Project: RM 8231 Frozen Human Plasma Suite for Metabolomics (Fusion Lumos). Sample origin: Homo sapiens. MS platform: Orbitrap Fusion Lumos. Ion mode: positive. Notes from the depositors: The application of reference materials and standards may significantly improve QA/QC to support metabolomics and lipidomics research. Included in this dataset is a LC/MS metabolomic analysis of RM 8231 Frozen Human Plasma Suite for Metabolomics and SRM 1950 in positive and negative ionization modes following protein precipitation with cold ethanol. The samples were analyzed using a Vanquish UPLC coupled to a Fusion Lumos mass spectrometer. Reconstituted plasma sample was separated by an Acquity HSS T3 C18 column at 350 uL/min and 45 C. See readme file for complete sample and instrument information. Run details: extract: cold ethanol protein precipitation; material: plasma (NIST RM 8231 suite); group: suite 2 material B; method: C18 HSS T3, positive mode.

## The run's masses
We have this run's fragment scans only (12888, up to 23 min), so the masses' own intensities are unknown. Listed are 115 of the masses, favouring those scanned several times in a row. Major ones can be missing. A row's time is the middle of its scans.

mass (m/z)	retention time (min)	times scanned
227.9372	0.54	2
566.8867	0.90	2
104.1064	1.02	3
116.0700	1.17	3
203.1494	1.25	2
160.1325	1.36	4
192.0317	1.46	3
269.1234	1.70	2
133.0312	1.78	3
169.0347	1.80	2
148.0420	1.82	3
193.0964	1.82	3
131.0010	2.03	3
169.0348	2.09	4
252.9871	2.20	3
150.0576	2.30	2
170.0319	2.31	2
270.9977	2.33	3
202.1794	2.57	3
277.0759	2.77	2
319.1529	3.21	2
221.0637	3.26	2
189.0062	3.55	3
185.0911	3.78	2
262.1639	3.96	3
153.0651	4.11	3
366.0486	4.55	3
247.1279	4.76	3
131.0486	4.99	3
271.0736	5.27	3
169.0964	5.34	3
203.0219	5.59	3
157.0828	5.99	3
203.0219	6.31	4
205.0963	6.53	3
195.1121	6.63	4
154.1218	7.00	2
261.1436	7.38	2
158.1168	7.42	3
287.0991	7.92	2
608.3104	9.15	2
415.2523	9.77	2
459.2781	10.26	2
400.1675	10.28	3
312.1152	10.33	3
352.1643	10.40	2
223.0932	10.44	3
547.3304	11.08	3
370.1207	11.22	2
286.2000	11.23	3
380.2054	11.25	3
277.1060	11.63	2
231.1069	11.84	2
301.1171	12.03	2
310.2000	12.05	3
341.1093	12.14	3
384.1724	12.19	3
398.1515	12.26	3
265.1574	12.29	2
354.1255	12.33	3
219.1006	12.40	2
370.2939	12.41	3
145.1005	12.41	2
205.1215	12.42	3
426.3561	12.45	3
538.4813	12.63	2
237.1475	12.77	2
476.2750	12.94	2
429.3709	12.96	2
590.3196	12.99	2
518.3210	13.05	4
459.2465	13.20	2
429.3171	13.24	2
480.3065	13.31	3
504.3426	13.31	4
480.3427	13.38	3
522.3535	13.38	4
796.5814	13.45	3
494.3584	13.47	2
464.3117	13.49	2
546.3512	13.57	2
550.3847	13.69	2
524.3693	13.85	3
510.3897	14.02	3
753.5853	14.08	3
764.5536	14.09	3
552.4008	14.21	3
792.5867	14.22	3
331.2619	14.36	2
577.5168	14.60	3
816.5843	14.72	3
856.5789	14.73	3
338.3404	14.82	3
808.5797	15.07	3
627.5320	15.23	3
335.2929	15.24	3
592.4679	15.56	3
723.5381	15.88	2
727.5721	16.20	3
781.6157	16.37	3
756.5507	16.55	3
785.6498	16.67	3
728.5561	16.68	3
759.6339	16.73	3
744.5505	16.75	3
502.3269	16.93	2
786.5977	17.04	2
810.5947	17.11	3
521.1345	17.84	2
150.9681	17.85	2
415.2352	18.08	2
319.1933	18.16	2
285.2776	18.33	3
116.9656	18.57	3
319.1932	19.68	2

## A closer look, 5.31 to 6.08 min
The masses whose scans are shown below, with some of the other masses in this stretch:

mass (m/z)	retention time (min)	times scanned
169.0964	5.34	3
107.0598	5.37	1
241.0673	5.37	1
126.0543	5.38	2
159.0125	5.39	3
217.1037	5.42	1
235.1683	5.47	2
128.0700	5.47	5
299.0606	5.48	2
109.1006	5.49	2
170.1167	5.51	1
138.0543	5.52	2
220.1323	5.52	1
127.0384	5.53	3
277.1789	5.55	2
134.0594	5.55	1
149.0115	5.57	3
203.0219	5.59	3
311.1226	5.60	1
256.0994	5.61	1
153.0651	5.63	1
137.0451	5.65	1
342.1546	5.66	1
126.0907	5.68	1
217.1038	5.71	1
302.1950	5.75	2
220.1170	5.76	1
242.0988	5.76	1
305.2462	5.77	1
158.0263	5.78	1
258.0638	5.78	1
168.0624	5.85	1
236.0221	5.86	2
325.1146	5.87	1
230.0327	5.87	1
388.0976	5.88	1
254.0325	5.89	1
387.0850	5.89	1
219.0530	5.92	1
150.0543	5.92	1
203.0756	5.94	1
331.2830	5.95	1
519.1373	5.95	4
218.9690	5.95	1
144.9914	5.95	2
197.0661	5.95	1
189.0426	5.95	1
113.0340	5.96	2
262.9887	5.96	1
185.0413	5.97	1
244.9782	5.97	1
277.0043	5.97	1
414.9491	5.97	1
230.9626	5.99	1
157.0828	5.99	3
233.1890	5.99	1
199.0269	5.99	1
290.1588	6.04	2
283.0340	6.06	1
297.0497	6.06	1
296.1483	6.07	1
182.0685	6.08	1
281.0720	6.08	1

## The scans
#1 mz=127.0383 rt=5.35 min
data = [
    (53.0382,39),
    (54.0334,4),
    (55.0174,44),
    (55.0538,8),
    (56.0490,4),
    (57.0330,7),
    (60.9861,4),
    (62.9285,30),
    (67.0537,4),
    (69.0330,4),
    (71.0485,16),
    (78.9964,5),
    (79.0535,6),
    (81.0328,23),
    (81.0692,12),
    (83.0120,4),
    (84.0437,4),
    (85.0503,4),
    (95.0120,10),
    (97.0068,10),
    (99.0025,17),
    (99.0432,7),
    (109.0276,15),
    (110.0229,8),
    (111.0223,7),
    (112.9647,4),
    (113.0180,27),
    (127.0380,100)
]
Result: Ion formula C6H7O3+; adduct and structure open. Estimated probability 0.99.
Assigned peaks:
- 127.0380 C6H7O3+ precursor
- 109.0276 C6H5O2+
- 99.0432 C5H7O2+
- 95.0120 C5H3O2+
- 83.0120 C4H3O2+
- 81.0328 C5H5O+
- 71.0485 C4H7O+
- 69.0330 C4H5O+
- 57.0330 C3H5O+
- 55.0538 C4H7+
- 55.0174 C3H3O+
- 53.0382 C4H5+

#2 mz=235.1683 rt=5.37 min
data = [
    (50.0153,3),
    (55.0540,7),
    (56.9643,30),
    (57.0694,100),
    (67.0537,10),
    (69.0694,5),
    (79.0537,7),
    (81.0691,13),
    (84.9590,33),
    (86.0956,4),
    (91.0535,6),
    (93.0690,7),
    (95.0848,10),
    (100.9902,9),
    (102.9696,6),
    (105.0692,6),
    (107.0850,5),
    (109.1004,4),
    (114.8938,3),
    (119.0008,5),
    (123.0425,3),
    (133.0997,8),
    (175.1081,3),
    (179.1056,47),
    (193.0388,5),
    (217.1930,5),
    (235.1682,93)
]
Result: [M+H]+ of C15H22O2; a weak lead is 3,5-Ditert-butyl-4-hydroxybenzaldehyde, CC(C)(C)c1cc(C=O)cc(C(C)(C)C)c1O or something close to it. Estimated probability 0.53.
Assigned peaks:
- 235.1682 C15H23O2+ precursor
- 179.1056 C11H15O2+
- 133.0997 C10H13+
- 107.0850 C8H11+
- 105.0692 C8H9+
- 95.0848 C7H11+
- 93.0690 C7H9+
- 91.0535 C7H7+
- 81.0691 C6H9+
- 79.0537 C6H7+
- 69.0694 C5H9+
- 67.0537 C5H7+
- 57.0694 C4H9+
- 55.0540 C4H7+
Chance of each structure for C15H22O2 [M+H]+:
- 36% 3,5-Ditert-butyl-4-hydroxybenzaldehyde, CC(C)(C)c1cc(C=O)cc(C(C)(C)C)c1O
- 12% 3,5-Di-tert-butylsalicylaldehyde, CC(C)(C)c1cc(C=O)c(O)c(C(C)(C)C)c1
- 52% something else

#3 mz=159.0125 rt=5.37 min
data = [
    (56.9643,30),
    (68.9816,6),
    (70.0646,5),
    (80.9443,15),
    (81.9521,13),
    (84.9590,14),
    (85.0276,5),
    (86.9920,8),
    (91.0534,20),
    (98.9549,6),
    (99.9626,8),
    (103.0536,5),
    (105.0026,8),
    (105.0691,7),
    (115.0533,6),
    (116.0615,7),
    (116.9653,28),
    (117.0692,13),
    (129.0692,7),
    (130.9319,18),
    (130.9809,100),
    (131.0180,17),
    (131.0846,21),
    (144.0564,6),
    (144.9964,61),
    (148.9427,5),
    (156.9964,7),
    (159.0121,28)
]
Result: Mass differences fit CO to 131.0180, C2H4 to 130.9809, C3H6 to 116.9653. No formula scored well. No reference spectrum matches.

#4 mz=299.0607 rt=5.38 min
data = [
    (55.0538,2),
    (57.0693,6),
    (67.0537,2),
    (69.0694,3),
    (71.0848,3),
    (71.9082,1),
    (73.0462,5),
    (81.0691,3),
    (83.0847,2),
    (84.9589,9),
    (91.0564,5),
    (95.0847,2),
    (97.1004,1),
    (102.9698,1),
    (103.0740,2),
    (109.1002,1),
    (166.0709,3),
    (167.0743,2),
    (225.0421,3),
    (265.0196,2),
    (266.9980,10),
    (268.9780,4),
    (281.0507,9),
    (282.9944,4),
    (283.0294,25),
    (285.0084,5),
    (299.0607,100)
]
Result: By mass alone: 95.0847 C7H11+, 83.0847 C6H11+, 81.0691 C6H9+, 71.0848 C5H11+, 69.0694 C5H9+, 67.0537 C5H7+, 57.0693 C4H9+, 55.0538 C4H7+. No formula scored well. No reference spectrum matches.

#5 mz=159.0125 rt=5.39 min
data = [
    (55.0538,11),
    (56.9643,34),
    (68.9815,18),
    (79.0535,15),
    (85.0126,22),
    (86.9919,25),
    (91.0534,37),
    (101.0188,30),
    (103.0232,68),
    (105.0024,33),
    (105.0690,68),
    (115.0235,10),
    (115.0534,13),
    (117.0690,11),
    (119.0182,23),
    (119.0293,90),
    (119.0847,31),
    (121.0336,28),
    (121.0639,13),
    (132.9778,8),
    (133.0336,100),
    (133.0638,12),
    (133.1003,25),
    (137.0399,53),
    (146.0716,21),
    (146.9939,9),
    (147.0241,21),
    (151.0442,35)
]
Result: Mass differences fit CO2 to 115.0235, C2H2O3 to 85.0126. By mass alone: 55.0538 C4H7+. No formula scored well. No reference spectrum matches.

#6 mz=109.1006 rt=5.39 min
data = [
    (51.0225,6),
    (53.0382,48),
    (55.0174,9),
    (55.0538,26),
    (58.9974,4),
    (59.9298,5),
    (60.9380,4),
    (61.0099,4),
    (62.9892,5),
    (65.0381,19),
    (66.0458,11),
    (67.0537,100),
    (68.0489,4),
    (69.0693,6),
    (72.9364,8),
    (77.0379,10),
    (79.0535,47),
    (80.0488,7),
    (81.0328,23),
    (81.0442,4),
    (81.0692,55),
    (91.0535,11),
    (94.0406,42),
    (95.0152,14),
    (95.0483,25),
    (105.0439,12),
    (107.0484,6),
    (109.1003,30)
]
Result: Ion formula C8H13+; adduct and structure open. Estimated probability 0.99.
Assigned peaks:
- 109.1003 C8H13+ precursor
- 81.0692 C6H9+
- 79.0535 C6H7+
- 69.0693 C5H9+
- 67.0537 C5H7+
- 65.0381 C5H5+
- 55.0538 C4H7+
- 53.0382 C4H5+
- 51.0225 C4H3+

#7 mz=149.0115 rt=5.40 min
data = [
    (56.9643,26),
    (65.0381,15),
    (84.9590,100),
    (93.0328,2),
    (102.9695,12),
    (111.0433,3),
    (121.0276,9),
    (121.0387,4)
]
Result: Mass differences fit C2H6O to 102.9695. No formula scored well. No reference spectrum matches.

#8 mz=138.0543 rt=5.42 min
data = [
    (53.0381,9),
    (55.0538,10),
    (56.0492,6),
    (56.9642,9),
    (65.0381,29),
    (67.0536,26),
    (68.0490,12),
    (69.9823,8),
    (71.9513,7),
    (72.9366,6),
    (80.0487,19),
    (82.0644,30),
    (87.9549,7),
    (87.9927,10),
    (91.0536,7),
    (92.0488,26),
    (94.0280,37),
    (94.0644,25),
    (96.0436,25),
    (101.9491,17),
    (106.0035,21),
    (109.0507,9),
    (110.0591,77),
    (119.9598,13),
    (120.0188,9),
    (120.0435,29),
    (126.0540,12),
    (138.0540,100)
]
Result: Ion formula C7H8NO2+; adduct and structure open. Estimated probability 1.00.
Assigned peaks:
- 138.0540 C7H8NO2+ precursor
- 120.0435 C7H6NO+
- 120.0188 C7H4O2+•
- 110.0591 C6H8NO+
- 109.0507 C6H7NO+•
- 96.0436 C5H6NO+
- 94.0644 C6H8N+
- 94.0280 C5H4NO+
- 92.0488 C6H6N+
- 82.0644 C5H8N+
- 80.0487 C5H6N+
- 68.0490 C4H6N+
- 67.0536 C5H7+
- 65.0381 C5H5+
- 56.0492 C3H6N+
- 55.0538 C4H7+
- 53.0381 C4H5+

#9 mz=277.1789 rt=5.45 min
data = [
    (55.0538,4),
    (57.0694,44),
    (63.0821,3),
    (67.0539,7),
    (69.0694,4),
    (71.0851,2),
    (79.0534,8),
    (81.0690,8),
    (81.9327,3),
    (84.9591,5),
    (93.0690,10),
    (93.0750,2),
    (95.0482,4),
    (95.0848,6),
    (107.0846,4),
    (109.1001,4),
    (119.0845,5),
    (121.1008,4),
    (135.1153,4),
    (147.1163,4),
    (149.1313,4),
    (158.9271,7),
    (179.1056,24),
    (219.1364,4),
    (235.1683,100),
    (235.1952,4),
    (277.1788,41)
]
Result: Ion formula C17H25O3+; adduct and structure open. Estimated probability 1.00.
Assigned peaks:
- 277.1788 C17H25O3+ precursor
- 235.1683 C15H23O2+
- 219.1364 C14H19O2+
- 179.1056 C11H15O2+
- 149.1313 C11H17+
- 135.1153 C10H15+
- 121.1008 C9H13+
- 119.0845 C9H11+
- 107.0846 C8H11+
- 95.0848 C7H11+
- 93.0690 C7H9+
- 81.0690 C6H9+
- 79.0534 C6H7+
- 67.0539 C5H7+
- 57.0694 C4H9+
- 55.0538 C4H7+

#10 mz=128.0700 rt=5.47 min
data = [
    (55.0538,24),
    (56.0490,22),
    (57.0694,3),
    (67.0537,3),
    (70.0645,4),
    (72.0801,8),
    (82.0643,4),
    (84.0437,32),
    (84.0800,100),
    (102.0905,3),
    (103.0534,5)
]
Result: Ion formula C6H10NO2+; adduct and structure open. Estimated probability 0.99.
Assigned peaks:
- 84.0800 C5H10N+
- 84.0437 C4H6NO+
- 72.0801 C4H10N+
- 56.0490 C3H6N+
- 55.0538 C4H7+

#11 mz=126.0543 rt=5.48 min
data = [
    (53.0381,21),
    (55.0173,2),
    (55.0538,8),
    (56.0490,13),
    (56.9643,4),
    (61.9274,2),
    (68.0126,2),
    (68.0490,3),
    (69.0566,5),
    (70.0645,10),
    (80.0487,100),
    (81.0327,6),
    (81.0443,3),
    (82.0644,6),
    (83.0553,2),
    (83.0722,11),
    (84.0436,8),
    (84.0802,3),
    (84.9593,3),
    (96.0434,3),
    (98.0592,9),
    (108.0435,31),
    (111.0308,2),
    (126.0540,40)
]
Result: Ion formula C6H8NO2+; adduct and structure open. Estimated probability 1.00.
Assigned peaks:
- 126.0540 C6H8NO2+ precursor
- 108.0435 C6H6NO+
- 98.0592 C5H8NO+
- 84.0436 C4H6NO+
- 82.0644 C5H8N+
- 81.0327 C5H5O+
- 80.0487 C5H6N+
- 70.0645 C4H8N+
- 56.0490 C3H6N+
- 55.0538 C4H7+
- 53.0381 C4H5+

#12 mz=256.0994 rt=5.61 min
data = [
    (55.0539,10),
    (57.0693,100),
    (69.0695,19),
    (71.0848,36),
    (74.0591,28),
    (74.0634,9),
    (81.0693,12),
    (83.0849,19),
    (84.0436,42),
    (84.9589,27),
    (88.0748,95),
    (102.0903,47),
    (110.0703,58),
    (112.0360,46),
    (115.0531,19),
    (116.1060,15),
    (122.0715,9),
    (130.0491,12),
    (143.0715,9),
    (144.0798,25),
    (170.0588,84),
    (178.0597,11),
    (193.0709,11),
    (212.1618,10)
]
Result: By mass alone: 130.0491 C5H8NO3+, 116.1060 C6H14NO+, 102.0903 C5H12NO+, 88.0748 C4H10NO+, 84.0436 C4H6NO+, 83.0849 C6H11+, 81.0693 C6H9+, 74.0591 C3H8NO+, 71.0848 C5H11+, 69.0695 C5H9+, 57.0693 C4H9+, 55.0539 C4H7+. Ranked ion formulas (unconfirmed): C12H18NO3S+ 0.49. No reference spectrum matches.

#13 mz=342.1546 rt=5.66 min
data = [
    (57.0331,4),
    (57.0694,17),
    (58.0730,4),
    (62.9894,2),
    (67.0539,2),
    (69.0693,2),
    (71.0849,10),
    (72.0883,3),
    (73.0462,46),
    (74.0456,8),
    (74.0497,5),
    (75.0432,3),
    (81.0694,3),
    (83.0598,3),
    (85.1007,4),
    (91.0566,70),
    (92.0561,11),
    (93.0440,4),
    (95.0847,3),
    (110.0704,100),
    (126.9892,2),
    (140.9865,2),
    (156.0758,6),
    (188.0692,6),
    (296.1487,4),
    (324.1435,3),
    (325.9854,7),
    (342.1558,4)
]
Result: Ion formula C17H20N5O3+; adduct and structure open.

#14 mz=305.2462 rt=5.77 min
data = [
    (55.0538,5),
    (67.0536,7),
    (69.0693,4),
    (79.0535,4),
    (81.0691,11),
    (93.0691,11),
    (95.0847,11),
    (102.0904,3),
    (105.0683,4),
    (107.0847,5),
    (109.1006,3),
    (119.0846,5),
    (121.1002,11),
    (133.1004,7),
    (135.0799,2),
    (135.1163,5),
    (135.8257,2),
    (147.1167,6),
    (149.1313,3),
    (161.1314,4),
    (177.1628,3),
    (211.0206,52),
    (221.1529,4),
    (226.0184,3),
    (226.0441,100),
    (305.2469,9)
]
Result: Ion formula C20H33O2+; adduct and structure open. Much of the strong signal is not assigned to this ion.

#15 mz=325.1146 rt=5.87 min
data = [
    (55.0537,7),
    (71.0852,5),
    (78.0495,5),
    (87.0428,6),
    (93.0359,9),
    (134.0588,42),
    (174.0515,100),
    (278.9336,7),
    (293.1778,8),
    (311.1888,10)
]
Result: Tentatively Acetaminophen, CC(=O)Nc1ccc(O)cc1 (C8H9NO2, [2M+Na]+). This ion alone may not settle the call. Estimated probability 0.61.
Assigned peaks:
- 174.0515 C8H9NNaO2+
- 134.0588 C8H8NO+
- 87.0428 C4H7O2+
- 71.0852 C5H11+
- 55.0537 C4H7+

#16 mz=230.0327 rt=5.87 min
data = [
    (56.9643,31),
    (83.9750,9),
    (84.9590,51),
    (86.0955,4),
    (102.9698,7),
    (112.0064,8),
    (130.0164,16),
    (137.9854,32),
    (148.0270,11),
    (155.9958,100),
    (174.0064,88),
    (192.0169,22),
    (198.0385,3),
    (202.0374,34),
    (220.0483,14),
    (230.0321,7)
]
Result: Likely calcium adduct ion: CaC7H12NO5+. Estimated probability 0.90.

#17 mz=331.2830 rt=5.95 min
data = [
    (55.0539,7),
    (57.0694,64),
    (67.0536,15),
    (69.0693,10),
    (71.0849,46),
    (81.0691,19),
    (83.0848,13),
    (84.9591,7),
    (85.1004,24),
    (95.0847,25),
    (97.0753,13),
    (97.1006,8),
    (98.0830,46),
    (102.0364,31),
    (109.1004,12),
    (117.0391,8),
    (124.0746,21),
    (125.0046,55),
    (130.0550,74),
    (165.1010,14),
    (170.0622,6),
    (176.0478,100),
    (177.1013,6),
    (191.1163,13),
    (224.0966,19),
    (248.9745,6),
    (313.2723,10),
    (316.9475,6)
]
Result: Best ion formula, uncertain: C19H39O4+.

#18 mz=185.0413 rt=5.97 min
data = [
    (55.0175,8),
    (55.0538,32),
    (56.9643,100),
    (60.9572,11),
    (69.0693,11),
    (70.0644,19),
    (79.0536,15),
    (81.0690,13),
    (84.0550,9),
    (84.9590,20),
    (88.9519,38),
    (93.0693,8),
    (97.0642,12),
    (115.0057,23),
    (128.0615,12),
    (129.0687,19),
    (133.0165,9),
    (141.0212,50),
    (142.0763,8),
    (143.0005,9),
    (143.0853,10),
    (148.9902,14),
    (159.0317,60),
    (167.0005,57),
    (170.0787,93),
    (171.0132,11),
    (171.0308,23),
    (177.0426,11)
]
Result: By mass alone: 55.0538 C4H7+, 55.0175 C3H3O+. No formula scored well. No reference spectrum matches.

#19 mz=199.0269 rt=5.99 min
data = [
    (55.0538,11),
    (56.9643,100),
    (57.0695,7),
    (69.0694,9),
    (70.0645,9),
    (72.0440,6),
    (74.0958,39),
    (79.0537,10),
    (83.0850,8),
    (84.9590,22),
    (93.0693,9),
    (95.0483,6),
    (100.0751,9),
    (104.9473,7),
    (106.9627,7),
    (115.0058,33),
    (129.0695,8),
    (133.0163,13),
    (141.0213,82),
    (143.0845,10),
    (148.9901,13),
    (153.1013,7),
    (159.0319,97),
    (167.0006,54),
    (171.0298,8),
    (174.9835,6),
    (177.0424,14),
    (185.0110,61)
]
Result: Likely calcium adduct ion: CaC7H11O4+. Estimated probability 0.63.

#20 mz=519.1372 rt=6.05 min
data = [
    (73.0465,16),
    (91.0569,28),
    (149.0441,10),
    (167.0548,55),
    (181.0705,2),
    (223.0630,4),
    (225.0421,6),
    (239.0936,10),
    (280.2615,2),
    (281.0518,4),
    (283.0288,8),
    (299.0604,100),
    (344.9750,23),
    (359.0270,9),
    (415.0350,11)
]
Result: Likely siloxane background ion. Estimated probability 0.95.

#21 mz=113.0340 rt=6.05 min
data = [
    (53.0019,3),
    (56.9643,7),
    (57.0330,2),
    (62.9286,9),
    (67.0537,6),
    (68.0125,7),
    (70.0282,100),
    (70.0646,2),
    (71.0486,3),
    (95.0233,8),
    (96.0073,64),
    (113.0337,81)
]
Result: Tentatively Uracil, O=c1cc[nH]c(=O)[nH]1 (C4H4N2O2, [M+H]+). Estimated probability 0.61. Class: Diazines.
Assigned peaks:
- 113.0337 C4H5N2O2+ precursor
- 96.0073 C4H2NO2+
- 95.0233 C4H3N2O+
- 70.0282 C3H4NO+
- 68.0125 C3H2NO+
Chance of each structure for C4H4N2O2 [M+H]+:
- 61% Uracil, O=c1cc[nH]c(=O)[nH]1
- 39% something else

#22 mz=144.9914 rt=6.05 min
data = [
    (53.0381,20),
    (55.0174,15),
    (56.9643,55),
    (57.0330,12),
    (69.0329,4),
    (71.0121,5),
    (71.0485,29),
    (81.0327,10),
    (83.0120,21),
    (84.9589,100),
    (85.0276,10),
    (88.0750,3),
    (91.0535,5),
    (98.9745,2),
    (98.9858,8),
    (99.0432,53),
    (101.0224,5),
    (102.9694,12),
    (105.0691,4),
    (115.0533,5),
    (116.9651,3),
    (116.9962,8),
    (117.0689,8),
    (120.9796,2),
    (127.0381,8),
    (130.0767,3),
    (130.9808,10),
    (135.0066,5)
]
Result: By mass alone: 83.0120 C4H3O2+. No formula scored well. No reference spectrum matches.

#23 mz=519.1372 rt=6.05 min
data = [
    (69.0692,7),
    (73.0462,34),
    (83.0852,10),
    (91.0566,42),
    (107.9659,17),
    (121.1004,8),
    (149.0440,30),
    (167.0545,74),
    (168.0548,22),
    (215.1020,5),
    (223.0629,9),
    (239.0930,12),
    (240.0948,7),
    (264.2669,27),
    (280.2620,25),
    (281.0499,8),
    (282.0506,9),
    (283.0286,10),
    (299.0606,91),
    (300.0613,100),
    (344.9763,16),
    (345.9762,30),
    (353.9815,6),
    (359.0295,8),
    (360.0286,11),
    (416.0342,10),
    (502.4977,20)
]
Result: Likely siloxane background ion. This scan alone may not settle the call. Estimated probability 0.93.

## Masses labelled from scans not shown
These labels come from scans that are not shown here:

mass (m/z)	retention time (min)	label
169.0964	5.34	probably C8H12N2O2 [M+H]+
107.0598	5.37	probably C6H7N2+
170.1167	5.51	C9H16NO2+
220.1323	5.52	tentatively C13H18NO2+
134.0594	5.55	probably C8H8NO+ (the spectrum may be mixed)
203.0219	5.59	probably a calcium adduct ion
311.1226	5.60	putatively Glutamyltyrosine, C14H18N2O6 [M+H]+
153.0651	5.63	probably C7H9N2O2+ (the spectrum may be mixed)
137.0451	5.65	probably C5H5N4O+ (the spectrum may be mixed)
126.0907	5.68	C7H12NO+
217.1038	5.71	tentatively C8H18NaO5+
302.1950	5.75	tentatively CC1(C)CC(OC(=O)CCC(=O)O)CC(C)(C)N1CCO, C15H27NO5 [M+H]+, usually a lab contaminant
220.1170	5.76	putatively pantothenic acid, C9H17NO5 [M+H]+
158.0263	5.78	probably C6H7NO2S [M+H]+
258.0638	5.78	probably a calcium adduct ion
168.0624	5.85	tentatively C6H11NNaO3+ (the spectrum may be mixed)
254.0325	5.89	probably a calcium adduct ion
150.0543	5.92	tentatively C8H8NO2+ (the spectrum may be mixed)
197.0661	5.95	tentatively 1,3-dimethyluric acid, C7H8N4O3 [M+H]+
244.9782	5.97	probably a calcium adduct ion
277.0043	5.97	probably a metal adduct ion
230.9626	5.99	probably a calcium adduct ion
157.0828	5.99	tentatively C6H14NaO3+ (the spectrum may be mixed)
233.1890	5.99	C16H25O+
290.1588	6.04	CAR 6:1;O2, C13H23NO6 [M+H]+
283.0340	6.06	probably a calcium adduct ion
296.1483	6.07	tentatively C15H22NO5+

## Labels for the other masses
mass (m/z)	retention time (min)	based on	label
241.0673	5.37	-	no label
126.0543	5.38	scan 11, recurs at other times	C6H8NO2+ (perhaps background, or a peak's tail)
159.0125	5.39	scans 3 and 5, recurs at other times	no label (perhaps background, or a peak's tail)
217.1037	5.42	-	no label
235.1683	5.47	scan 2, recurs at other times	tentatively 3,5-Ditert-butyl-4-hydroxybenzaldehyde or an isomer, C15H22O2 [M+H]+, usually a lab contaminant (perhaps background, or a peak's tail)
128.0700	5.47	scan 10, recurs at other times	C6H10NO2+ (perhaps background, or a peak's tail)
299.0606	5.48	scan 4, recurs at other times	no label (perhaps background, or a peak's tail)
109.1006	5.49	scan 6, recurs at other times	C8H13+ (perhaps background, or a peak's tail)
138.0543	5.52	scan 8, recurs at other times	C7H8NO2+ (perhaps background, or a peak's tail)
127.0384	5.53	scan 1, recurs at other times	C6H7O3+ (perhaps background, or a peak's tail)
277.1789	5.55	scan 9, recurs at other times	C17H25O3+ (perhaps background, or a peak's tail)
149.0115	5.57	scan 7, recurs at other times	no label (perhaps background, or a peak's tail)
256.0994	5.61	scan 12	no label
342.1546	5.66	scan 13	probably C17H20N5O3+
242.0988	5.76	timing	probably [M+Na]+ of the molecule that gives 220.1170 (putatively pantothenic acid)
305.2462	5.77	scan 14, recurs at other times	probably C20H33O2+ (the spectrum may be mixed) (perhaps background, or a peak's tail)
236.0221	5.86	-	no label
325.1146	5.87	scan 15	tentatively Acetaminophen, C8H9NO2 [2M+Na]+
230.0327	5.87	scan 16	probably a calcium adduct ion
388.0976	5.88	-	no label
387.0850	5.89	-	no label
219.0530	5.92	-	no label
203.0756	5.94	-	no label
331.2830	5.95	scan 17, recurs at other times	tentatively C19H39O4+ (perhaps background, or a peak's tail)
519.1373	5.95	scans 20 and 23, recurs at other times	probably a siloxane background ion (perhaps background, or a peak's tail)
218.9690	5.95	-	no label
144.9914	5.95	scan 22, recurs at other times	no label (perhaps background, or a peak's tail)
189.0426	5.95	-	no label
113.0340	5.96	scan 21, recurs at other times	tentatively Uracil, C4H4N2O2 [M+H]+ (perhaps background, or a peak's tail)
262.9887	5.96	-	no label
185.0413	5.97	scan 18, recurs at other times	no label (perhaps background, or a peak's tail)
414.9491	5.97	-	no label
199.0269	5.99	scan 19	probably a calcium adduct ion
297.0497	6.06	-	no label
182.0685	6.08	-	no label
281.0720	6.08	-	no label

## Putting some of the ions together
- At 5.76 min, 2 masses probably come from one molecule, putatively pantothenic acid (C9H17NO5): 220.1170 [M+H]+ and 242.0988 [M+Na]+.